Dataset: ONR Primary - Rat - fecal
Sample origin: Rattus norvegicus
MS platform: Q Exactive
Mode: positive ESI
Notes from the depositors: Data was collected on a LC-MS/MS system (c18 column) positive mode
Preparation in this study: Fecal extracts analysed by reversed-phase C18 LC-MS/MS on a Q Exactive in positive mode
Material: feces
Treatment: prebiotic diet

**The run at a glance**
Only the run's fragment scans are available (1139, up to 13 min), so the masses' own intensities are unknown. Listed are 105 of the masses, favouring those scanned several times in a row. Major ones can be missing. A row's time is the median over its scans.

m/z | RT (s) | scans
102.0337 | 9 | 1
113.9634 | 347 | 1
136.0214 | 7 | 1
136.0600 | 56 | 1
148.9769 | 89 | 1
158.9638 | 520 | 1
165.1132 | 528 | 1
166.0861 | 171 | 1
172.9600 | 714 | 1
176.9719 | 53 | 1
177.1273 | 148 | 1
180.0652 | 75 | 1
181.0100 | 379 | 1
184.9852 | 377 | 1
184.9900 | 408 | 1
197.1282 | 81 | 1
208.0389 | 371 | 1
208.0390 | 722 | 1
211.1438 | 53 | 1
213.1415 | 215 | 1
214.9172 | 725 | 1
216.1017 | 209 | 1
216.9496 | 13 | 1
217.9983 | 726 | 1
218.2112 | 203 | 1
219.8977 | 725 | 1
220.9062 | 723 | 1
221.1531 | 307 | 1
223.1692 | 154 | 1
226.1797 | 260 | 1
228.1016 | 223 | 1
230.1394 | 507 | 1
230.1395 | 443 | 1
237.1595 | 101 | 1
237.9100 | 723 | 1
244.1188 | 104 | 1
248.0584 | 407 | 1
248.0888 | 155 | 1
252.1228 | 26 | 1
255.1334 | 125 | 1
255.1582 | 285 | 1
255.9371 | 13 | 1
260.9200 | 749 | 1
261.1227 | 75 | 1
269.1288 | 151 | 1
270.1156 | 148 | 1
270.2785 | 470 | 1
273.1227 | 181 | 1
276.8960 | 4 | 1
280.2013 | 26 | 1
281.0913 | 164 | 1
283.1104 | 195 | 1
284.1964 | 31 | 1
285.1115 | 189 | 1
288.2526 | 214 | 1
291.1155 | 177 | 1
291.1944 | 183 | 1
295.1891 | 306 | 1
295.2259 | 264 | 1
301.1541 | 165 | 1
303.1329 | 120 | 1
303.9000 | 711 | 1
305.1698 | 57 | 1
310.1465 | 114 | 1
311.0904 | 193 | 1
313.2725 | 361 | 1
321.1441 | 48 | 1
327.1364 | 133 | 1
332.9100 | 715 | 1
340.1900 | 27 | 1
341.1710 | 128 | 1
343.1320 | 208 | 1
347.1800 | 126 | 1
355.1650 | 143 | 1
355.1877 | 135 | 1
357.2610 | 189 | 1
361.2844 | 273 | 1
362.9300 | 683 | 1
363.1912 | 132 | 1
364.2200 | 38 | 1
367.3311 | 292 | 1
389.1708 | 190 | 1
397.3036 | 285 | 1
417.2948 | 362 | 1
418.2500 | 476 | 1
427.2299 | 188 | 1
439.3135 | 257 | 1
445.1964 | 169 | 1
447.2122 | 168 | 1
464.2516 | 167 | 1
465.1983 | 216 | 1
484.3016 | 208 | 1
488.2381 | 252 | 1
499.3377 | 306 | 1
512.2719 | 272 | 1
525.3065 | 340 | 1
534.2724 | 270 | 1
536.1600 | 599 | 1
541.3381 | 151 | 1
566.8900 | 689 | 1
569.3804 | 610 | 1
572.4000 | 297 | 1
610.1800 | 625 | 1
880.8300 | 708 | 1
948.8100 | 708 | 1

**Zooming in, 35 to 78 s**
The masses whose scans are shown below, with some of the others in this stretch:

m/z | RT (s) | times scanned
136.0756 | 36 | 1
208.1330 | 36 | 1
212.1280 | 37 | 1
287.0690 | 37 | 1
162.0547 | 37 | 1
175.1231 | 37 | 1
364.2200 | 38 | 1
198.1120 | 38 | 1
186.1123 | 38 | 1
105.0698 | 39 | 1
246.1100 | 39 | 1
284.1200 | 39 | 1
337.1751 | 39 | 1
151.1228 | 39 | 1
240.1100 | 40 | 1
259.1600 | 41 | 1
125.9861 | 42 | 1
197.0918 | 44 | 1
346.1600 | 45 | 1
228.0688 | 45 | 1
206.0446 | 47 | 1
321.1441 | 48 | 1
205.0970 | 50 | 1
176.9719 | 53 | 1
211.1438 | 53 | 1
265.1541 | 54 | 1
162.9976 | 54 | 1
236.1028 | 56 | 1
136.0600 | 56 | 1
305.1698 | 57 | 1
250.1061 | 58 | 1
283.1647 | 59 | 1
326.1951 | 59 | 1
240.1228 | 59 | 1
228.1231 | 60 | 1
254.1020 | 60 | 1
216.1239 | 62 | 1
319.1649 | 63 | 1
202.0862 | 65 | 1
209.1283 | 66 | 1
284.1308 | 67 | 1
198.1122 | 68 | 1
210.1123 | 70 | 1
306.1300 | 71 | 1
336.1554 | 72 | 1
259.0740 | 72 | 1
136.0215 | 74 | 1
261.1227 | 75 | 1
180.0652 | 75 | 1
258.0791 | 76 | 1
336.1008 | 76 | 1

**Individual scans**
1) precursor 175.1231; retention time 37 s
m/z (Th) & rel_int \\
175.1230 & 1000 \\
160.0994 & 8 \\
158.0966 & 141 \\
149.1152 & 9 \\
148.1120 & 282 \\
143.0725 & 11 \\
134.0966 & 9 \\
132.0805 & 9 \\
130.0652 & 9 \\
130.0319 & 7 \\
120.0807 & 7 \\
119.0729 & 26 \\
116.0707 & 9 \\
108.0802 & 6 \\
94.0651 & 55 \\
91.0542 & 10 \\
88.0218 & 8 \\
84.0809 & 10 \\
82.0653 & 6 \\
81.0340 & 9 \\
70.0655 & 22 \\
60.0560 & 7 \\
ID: Likely formula C11H14N2 ([M+H]+, ion C11H15N2+). Estimated probability 0.87.
Peaks: 70.0655 = C4H8N+; 94.0651 = C6H8N+ (C5H7N lost); 148.1120 = C10H14N+ (HCN lost); 158.0966 = C11H12N+ (NH3 lost); 175.1230 = precursor

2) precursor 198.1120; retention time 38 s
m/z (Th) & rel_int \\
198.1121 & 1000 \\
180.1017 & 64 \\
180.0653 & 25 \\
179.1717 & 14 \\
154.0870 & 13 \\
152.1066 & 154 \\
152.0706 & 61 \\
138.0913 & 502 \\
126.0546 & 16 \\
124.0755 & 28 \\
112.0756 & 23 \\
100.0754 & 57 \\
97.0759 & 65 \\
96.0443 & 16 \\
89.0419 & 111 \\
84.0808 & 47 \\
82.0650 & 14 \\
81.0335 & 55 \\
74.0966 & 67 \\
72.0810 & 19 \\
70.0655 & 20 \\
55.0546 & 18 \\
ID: The ion is C10H16NO3+. Estimated probability 0.99.
Peaks: 74.0966 = C4H12N+; 81.0335 = C5H5O+; 84.0808 = C5H10N+; 100.0754 = C5H10NO+ (C5H6O2 lost); 112.0756 = C6H10NO+ (C4H6O2 lost); 124.0755 = C7H10NO+ (C3H6O2 lost); 138.0913 = C8H12NO+ (C2H4O2 lost); 152.0706 = C8H10NO2+ (C2H6O lost); 152.1066 = C9H14NO+ (CH2O2 lost); 180.1017 = C10H14NO2+ (H2O lost); 198.1121 = precursor

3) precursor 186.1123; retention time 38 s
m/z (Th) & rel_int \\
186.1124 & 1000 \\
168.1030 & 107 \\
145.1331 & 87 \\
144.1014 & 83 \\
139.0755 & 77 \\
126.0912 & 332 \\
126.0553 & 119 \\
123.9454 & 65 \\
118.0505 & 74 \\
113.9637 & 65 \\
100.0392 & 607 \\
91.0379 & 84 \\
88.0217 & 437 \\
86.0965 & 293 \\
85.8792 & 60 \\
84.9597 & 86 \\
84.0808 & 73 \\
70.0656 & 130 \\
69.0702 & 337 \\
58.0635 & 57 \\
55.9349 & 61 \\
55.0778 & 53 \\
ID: The ion is C9H16NO3+. Estimated probability 0.95.
Peaks: 69.0702 = C5H9+; 70.0656 = C4H8N+; 84.0808 = C5H10N+; 86.0965 = C5H12N+; 100.0392 = C4H6NO2+ (C5H10O lost); 118.0505 = C4H8NO3+ (C5H8 lost); 126.0553 = C6H8NO2+ (C3H8O lost); 126.0912 = C7H12NO+ (C2H4O2 lost); 139.0755 = C8H11O2+ (CH5NO lost); 144.1014 = C7H14NO2+ (C2H2O lost); 186.1124 = precursor

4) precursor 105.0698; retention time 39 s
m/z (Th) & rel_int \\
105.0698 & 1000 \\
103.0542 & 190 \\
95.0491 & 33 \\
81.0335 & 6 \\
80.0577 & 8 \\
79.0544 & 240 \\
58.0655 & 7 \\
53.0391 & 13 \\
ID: The ion is C8H9+. Estimated probability 1.00.
Peaks: 53.0391 = C4H5+ (C4H4 lost); 79.0544 = C6H7+ (C2H2 lost); 105.0698 = precursor

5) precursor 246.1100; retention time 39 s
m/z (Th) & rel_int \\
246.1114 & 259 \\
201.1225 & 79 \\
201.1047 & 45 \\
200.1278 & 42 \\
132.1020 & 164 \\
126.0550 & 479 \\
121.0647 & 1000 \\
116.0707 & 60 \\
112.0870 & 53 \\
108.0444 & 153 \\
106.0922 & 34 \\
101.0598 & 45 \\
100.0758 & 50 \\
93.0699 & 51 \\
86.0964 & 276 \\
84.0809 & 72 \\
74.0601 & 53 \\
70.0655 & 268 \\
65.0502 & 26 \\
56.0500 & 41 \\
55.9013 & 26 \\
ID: The ion is C14H16NO3+. Estimated probability 0.91.
Peaks: 56.0500 = C3H6N+; 70.0655 = C4H8N+; 74.0601 = C3H8NO+; 84.0809 = C5H10N+; 93.0699 = C7H9+; 100.0758 = C5H10NO+; 101.0598 = C5H9O2+; 108.0444 = C6H6NO+; 116.0707 = C5H10NO2+; 121.0647 = C8H9O+; 126.0550 = C6H8NO2+; 246.1114 = precursor

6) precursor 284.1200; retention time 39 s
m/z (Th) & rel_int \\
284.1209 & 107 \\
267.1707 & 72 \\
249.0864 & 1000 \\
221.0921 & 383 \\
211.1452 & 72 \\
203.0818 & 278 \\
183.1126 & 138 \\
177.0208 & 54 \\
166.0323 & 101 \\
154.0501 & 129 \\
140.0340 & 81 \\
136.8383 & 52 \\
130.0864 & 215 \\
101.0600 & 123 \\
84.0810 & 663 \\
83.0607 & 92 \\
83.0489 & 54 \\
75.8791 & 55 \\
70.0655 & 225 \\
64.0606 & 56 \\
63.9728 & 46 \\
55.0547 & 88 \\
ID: Low-mass fragments fit 130.0864 C6H12NO2+, 84.0810 C5H10N+, 83.0607 C4H7N2+, 70.0655 C4H8N+, 55.0547 C4H7+.

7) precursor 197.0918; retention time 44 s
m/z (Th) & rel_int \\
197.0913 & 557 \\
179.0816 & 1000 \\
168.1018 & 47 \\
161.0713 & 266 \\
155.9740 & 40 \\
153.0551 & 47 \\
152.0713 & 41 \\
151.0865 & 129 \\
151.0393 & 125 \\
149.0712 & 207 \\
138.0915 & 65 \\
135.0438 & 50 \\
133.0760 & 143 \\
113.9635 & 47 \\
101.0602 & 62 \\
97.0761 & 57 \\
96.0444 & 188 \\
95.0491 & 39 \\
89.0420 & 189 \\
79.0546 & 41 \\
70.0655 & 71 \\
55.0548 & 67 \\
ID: The ion is C9H13N2O3+. Estimated probability 1.00.
Peaks: 55.0548 = C4H7+; 70.0655 = C4H8N+; 79.0546 = C6H7+; 96.0444 = C5H6NO+; 97.0761 = C5H9N2+; 101.0602 = C5H9O2+ (C4H4N2O lost); 133.0760 = C8H9N2+ (CH2O2 + H2O lost); 135.0438 = C8H7O2+ (CH6N2O lost); 138.0915 = C8H12NO+ (CHNO2 lost); 149.0712 = C8H9N2O+ (CH4O2 lost); 151.0393 = C8H7O3+ (CH6N2 lost); 151.0865 = C8H11N2O+ (CH2O2 lost); 152.0713 = C8H10NO2+ (CH3NO lost); 153.0551 = C8H9O3+ (CH4N2 lost); 161.0713 = C9H9N2O+ (2 H2O lost); 179.0816 = C9H11N2O2+ (H2O lost); 197.0913 = precursor

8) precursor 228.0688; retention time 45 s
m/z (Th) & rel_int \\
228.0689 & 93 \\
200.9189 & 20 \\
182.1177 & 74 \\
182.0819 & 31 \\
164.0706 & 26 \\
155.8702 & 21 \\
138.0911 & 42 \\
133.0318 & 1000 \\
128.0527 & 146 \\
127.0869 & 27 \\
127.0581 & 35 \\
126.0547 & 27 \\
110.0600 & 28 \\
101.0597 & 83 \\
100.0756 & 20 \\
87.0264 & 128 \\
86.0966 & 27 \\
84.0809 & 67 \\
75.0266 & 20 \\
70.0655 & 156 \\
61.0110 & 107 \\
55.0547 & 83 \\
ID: Ion formula probably C10H14NO3S+. Another ion of the same compound would help confirm this. Estimated probability 0.62.
Peaks: 55.0547 = C4H7+; 61.0110 = C2H5S+; 70.0655 = C4H8N+; 84.0809 = C5H10N+; 87.0264 = C4H7S+; 101.0597 = C5H9O2+; 128.0527 = C6H10NS+; 133.0318 = C5H9O2S+ (C5H5NO lost); 138.0911 = C8H12NO+ (C2H2O2S lost); 228.0689 = precursor

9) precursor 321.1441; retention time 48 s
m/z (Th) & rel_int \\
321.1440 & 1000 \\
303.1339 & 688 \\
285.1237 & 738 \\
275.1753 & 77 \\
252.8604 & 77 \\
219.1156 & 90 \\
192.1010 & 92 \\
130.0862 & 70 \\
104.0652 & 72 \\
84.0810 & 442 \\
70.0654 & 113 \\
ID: Likely formula C16H20N2O5 ([M+H]+, ion C16H21N2O5+). Estimated probability 0.78.
Ranked candidates for C16H20N2O5 [M+H]+: Cc1ncc(CO)c(Cc2nc(C)c(O)c(CO)c2CO)c1O 33%; CC1=C(O)C(=CO)C(CO)=CN1Cc1cnc(C)c(O)c1CO 13%; Cc1ncc(CO)c(CO)c1Oc1c(C)ncc(CO)c1CO 8%; Cc1ncc(Cc2nc(C)c(O)c(CO)c2CO)c(CO)c1O 4%; Cc1ncc(COCc2c(CO)cnc(C)c2O)c(CO)c1O 3%; other 39%
Peaks: 70.0654 = C4H8N+; 84.0810 = C5H10N+; 130.0862 = C6H12NO2+; 192.1010 = C11H14NO2+; 285.1237 = C16H17N2O3+ (2 H2O lost); 303.1339 = C16H19N2O4+ (H2O lost); 321.1440 = precursor

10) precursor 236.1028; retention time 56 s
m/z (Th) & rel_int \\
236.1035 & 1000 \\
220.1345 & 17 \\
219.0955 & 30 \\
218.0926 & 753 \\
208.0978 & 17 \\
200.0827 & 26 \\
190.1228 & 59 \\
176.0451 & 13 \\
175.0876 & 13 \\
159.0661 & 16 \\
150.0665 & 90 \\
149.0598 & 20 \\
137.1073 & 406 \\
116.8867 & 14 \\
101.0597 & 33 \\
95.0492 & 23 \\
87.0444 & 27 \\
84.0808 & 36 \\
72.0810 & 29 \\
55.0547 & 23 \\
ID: Likely formula C11H13N3O3 ([M+H]+, ion C11H14N3O3+). Estimated probability 0.84.
Ranked candidates for C11H13N3O3 [M+H]+: 4-[(2-oxo-1,3-dihydrobenzimidazol-5-yl)amino]butanoic acid, O=C(O)CCCNc1ccc2[nH]c(=O)[nH]c2c1 37%; other 63%
Peaks: 84.0808 = C5H10N+; 101.0597 = C5H9O2+; 137.1073 = C8H13N2+ (C3HNO3 lost); 150.0665 = C7H8N3O+ (C4H6O2 lost); 218.0926 = C11H12N3O2+ (H2O lost); 236.1035 = precursor

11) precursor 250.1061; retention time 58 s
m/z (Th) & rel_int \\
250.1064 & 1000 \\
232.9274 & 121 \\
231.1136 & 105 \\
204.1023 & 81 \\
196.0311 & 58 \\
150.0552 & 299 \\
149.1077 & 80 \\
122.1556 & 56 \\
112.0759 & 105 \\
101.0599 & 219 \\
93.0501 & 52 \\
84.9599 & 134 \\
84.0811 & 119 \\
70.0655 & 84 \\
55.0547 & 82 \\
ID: Losses from the precursor: CH2O2 to 204.1023. Low-mass fragments fit 112.0759 C6H10NO+, 101.0599 C5H9O2+, 84.0811 C5H10N+, 70.0655 C4H8N+, 55.0547 C4H7+.

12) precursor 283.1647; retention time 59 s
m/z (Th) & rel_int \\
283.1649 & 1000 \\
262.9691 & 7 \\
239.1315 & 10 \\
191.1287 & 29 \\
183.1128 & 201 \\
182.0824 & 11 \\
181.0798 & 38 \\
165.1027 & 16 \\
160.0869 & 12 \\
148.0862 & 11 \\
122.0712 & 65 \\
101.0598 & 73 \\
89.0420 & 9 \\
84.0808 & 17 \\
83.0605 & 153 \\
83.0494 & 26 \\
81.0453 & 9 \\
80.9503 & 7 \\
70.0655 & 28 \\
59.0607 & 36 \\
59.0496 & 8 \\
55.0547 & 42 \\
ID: The ion is C14H23N2O4+. Another ion of the same compound would help confirm this. Estimated probability 0.90.
Peaks: 55.0547 = C4H7+; 59.0607 = C2H7N2+; 70.0655 = C4H8N+; 81.0453 = C4H5N2+; 83.0494 = C5H7O+; 83.0605 = C4H7N2+; 84.0808 = C5H10N+; 101.0598 = C5H9O2+; 165.1027 = C9H13N2O+; 183.1128 = C9H15N2O2+; 191.1287 = C9H19O4+ (C5H4N2 lost); 283.1649 = precursor

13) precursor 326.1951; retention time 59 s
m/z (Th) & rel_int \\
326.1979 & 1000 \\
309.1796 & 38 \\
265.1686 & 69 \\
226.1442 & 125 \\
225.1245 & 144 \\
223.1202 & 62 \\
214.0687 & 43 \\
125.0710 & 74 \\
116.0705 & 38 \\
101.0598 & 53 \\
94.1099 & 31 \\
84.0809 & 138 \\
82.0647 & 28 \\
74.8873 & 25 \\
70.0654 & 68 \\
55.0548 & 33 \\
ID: Low-mass fragments fit 125.0710 C6H9N2O+, 116.0705 C5H10NO2+, 101.0598 C5H9O2+, 84.0809 C5H10N+, 82.0647 C5H8N+, 70.0654 C4H8N+, 55.0548 C4H7+.

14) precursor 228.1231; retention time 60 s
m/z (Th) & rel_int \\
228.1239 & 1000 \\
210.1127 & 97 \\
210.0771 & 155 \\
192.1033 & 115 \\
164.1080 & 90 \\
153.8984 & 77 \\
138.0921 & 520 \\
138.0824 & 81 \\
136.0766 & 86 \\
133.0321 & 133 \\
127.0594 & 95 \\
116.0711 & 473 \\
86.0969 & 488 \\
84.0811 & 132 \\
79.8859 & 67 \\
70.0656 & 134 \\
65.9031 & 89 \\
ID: Ion formula probably C11H18NO4+. Estimated probability 0.65.
Peaks: 70.0656 = C4H8N+; 84.0811 = C5H10N+; 86.0969 = C5H12N+; 116.0711 = C5H10NO2+; 136.0766 = C8H10NO+ (C3H8O3 lost); 138.0921 = C8H12NO+ (C3H6O3 lost); 210.1127 = C11H16NO3+ (H2O lost); 228.1239 = precursor

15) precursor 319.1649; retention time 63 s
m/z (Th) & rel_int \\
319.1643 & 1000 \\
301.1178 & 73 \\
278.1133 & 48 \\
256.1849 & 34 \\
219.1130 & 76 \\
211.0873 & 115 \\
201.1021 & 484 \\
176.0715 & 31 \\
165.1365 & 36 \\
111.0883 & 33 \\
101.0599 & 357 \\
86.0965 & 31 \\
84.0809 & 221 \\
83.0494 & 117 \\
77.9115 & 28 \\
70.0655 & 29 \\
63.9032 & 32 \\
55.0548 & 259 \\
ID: Formula candidates: C17H23N2O4+, score 0.73. If C17H23N2O4+: peaks explained: 219.1130 C12H15N2O2+, 201.1021 C12H13N2O+, 176.0715 C10H10NO2+, 101.0599 C5H9O2+, 86.0965 C5H12N+, 84.0809 C5H10N+, 83.0494 C5H7O+, 70.0655 C4H8N+, 55.0548 C4H7+.

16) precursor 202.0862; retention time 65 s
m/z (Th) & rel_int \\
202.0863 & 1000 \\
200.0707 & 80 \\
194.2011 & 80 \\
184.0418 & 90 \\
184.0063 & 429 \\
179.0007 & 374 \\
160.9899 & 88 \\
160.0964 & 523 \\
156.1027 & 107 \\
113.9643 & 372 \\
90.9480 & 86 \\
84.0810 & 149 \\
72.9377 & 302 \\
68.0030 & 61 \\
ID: No confident match or formula.

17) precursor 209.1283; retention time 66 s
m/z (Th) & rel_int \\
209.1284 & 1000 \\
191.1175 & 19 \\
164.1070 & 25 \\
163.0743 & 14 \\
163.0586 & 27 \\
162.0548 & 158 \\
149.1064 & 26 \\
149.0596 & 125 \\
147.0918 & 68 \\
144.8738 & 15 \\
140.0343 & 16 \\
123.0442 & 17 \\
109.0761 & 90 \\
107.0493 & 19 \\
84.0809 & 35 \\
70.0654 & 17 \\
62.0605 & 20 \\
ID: The ion is C11H17N2O2+. Estimated probability 0.97.
Peaks: 62.0605 = C2H8NO+; 70.0654 = C4H8N+; 84.0809 = C5H10N+; 107.0493 = C7H7O+; 109.0761 = C6H9N2+; 123.0442 = C7H7O2+ (C4H10N2 lost); 147.0918 = C9H11N2+ (C2H6O2 lost); 149.0596 = C9H9O2+ (C2H8N2 lost); 149.1064 = C9H13N2+ (C2H4O2 lost); 164.1070 = C10H14NO+ (CH3NO lost); 191.1175 = C11H15N2O+ (H2O lost); 209.1284 = precursor

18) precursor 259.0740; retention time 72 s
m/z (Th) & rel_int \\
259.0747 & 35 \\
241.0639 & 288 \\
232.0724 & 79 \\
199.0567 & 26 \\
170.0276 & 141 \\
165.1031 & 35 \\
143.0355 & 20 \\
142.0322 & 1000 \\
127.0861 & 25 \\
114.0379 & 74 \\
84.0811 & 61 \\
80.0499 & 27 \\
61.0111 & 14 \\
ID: Likely formula C10H14N2O4S ([M+H]+, ion C10H15N2O4S+). Estimated probability 0.97. Class: Carboxylic acids and derivatives.
Peaks: 84.0811 = C5H10N+; 114.0379 = C5H8NS+; 142.0322 = C6H8NOS+; 170.0276 = C7H8NO2S+ (C3H7NO2 lost); 241.0639 = C10H13N2O3S+ (H2O lost); 259.0747 = precursor

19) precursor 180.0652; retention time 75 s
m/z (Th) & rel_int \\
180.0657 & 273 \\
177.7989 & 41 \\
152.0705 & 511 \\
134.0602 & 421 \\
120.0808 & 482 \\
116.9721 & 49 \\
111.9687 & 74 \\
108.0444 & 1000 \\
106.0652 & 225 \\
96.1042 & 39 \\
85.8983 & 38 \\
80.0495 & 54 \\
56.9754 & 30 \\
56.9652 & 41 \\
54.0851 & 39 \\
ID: The ion is C9H10NO3+. Estimated probability 0.99.
Ranked candidates: 2-[2-formyl-5-(hydroxymethyl)pyrrol-1-yl]propanoic acid, CC(C(=O)O)n1c(C=O)ccc1CO as [M+H-H2O]+ (in silico) 12%; CC1C(=O)OCc2ccc(C=O)n21 as [M+H]+ 8%; other 80%
Peaks: 80.0495 = C5H6N+; 106.0652 = C7H8N+ (C2H2O3 lost); 108.0444 = C6H6NO+ (C3H4O2 lost); 134.0602 = C8H8NO+ (CH2O2 lost); 152.0705 = C8H10NO2+ (CO lost); 180.0657 = precursor

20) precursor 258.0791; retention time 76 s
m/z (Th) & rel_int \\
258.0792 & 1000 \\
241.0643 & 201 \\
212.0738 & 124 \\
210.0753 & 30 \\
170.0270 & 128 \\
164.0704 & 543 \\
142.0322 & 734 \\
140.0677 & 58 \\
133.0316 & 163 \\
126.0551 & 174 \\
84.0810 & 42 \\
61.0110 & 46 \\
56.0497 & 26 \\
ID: Formula C11H15NO4S ([M+H]+), rings plus double bonds: 5. No structure assigned.
Peaks: 61.0110 = C2H5S+; 84.0810 = C5H10N+; 126.0551 = C6H8NO2+; 133.0316 = C5H9O2S+; 142.0322 = C6H8NOS+; 164.0704 = C9H10NO2+ (C2H6O2S lost); 170.0270 = C7H8NO2S+ (C4H8O2 lost); 210.0753 = C10H12NO4+ (CH4S lost); 212.0738 = C10H14NO2S+ (CH2O2 lost); 258.0792 = precursor

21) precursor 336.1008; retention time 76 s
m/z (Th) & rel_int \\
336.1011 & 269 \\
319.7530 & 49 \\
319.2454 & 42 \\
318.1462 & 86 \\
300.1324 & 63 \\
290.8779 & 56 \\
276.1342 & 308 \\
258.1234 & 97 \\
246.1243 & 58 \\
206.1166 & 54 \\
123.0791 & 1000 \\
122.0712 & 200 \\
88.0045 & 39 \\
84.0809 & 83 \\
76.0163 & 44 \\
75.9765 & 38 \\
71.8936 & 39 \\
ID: Formula candidates: C15H18N3O4S+, score 0.85. Top candidate: [M+H]+ of C15H17N3O4S. If C15H18N3O4S+: assigned product ions: 276.1342 C14H18N3O3+, 258.1234 C14H16N3O2+, 246.1243 C13H16N3O2+, 206.1166 C12H16NO2+, 122.0712 C6H8N3+, 84.0809 C5H10N+.

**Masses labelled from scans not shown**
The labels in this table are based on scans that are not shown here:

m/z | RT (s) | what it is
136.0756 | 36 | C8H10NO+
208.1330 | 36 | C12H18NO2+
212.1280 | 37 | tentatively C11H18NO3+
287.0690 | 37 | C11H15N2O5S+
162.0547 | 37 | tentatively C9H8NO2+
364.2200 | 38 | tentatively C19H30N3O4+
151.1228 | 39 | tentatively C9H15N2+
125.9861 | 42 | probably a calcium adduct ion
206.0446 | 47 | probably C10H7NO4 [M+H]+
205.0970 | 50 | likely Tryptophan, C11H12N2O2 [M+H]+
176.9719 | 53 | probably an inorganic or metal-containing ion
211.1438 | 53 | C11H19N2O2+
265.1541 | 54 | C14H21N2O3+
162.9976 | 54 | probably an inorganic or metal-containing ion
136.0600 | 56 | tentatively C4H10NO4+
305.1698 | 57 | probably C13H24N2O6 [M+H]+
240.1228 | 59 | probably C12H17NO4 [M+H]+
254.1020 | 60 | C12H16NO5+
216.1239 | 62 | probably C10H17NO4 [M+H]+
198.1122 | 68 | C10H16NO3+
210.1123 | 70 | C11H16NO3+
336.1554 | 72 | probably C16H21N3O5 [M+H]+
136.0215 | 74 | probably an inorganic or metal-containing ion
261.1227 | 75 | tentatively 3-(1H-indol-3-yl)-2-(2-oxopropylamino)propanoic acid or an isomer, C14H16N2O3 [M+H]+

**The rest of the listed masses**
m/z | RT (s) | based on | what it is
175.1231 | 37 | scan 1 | probably C11H14N2 [M+H]+
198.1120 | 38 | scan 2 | C10H16NO3+
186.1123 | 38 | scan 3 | C9H16NO3+
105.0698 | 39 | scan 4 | C8H9+
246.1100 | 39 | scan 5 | C14H16NO3+
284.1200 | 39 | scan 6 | no label
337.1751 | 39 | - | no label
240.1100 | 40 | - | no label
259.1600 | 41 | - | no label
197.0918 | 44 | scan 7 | C9H13N2O3+
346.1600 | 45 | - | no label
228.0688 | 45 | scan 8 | tentatively C10H14NO3S+
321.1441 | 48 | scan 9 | probably C16H20N2O5 [M+H]+
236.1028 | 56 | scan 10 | probably C11H13N3O3 [M+H]+
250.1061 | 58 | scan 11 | no label
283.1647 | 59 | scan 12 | probably C14H23N2O4+
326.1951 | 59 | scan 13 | no label
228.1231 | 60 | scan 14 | tentatively C11H18NO4+
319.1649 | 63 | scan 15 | no label
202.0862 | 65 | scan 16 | no label
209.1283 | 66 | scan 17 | C11H17N2O2+
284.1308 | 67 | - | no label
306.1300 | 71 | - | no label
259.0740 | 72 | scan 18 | probably C10H14N2O4S [M+H]+
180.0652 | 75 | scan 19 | C9H10NO3+
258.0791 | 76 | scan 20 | probably C11H15NO4S [M+H]+
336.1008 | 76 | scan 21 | no label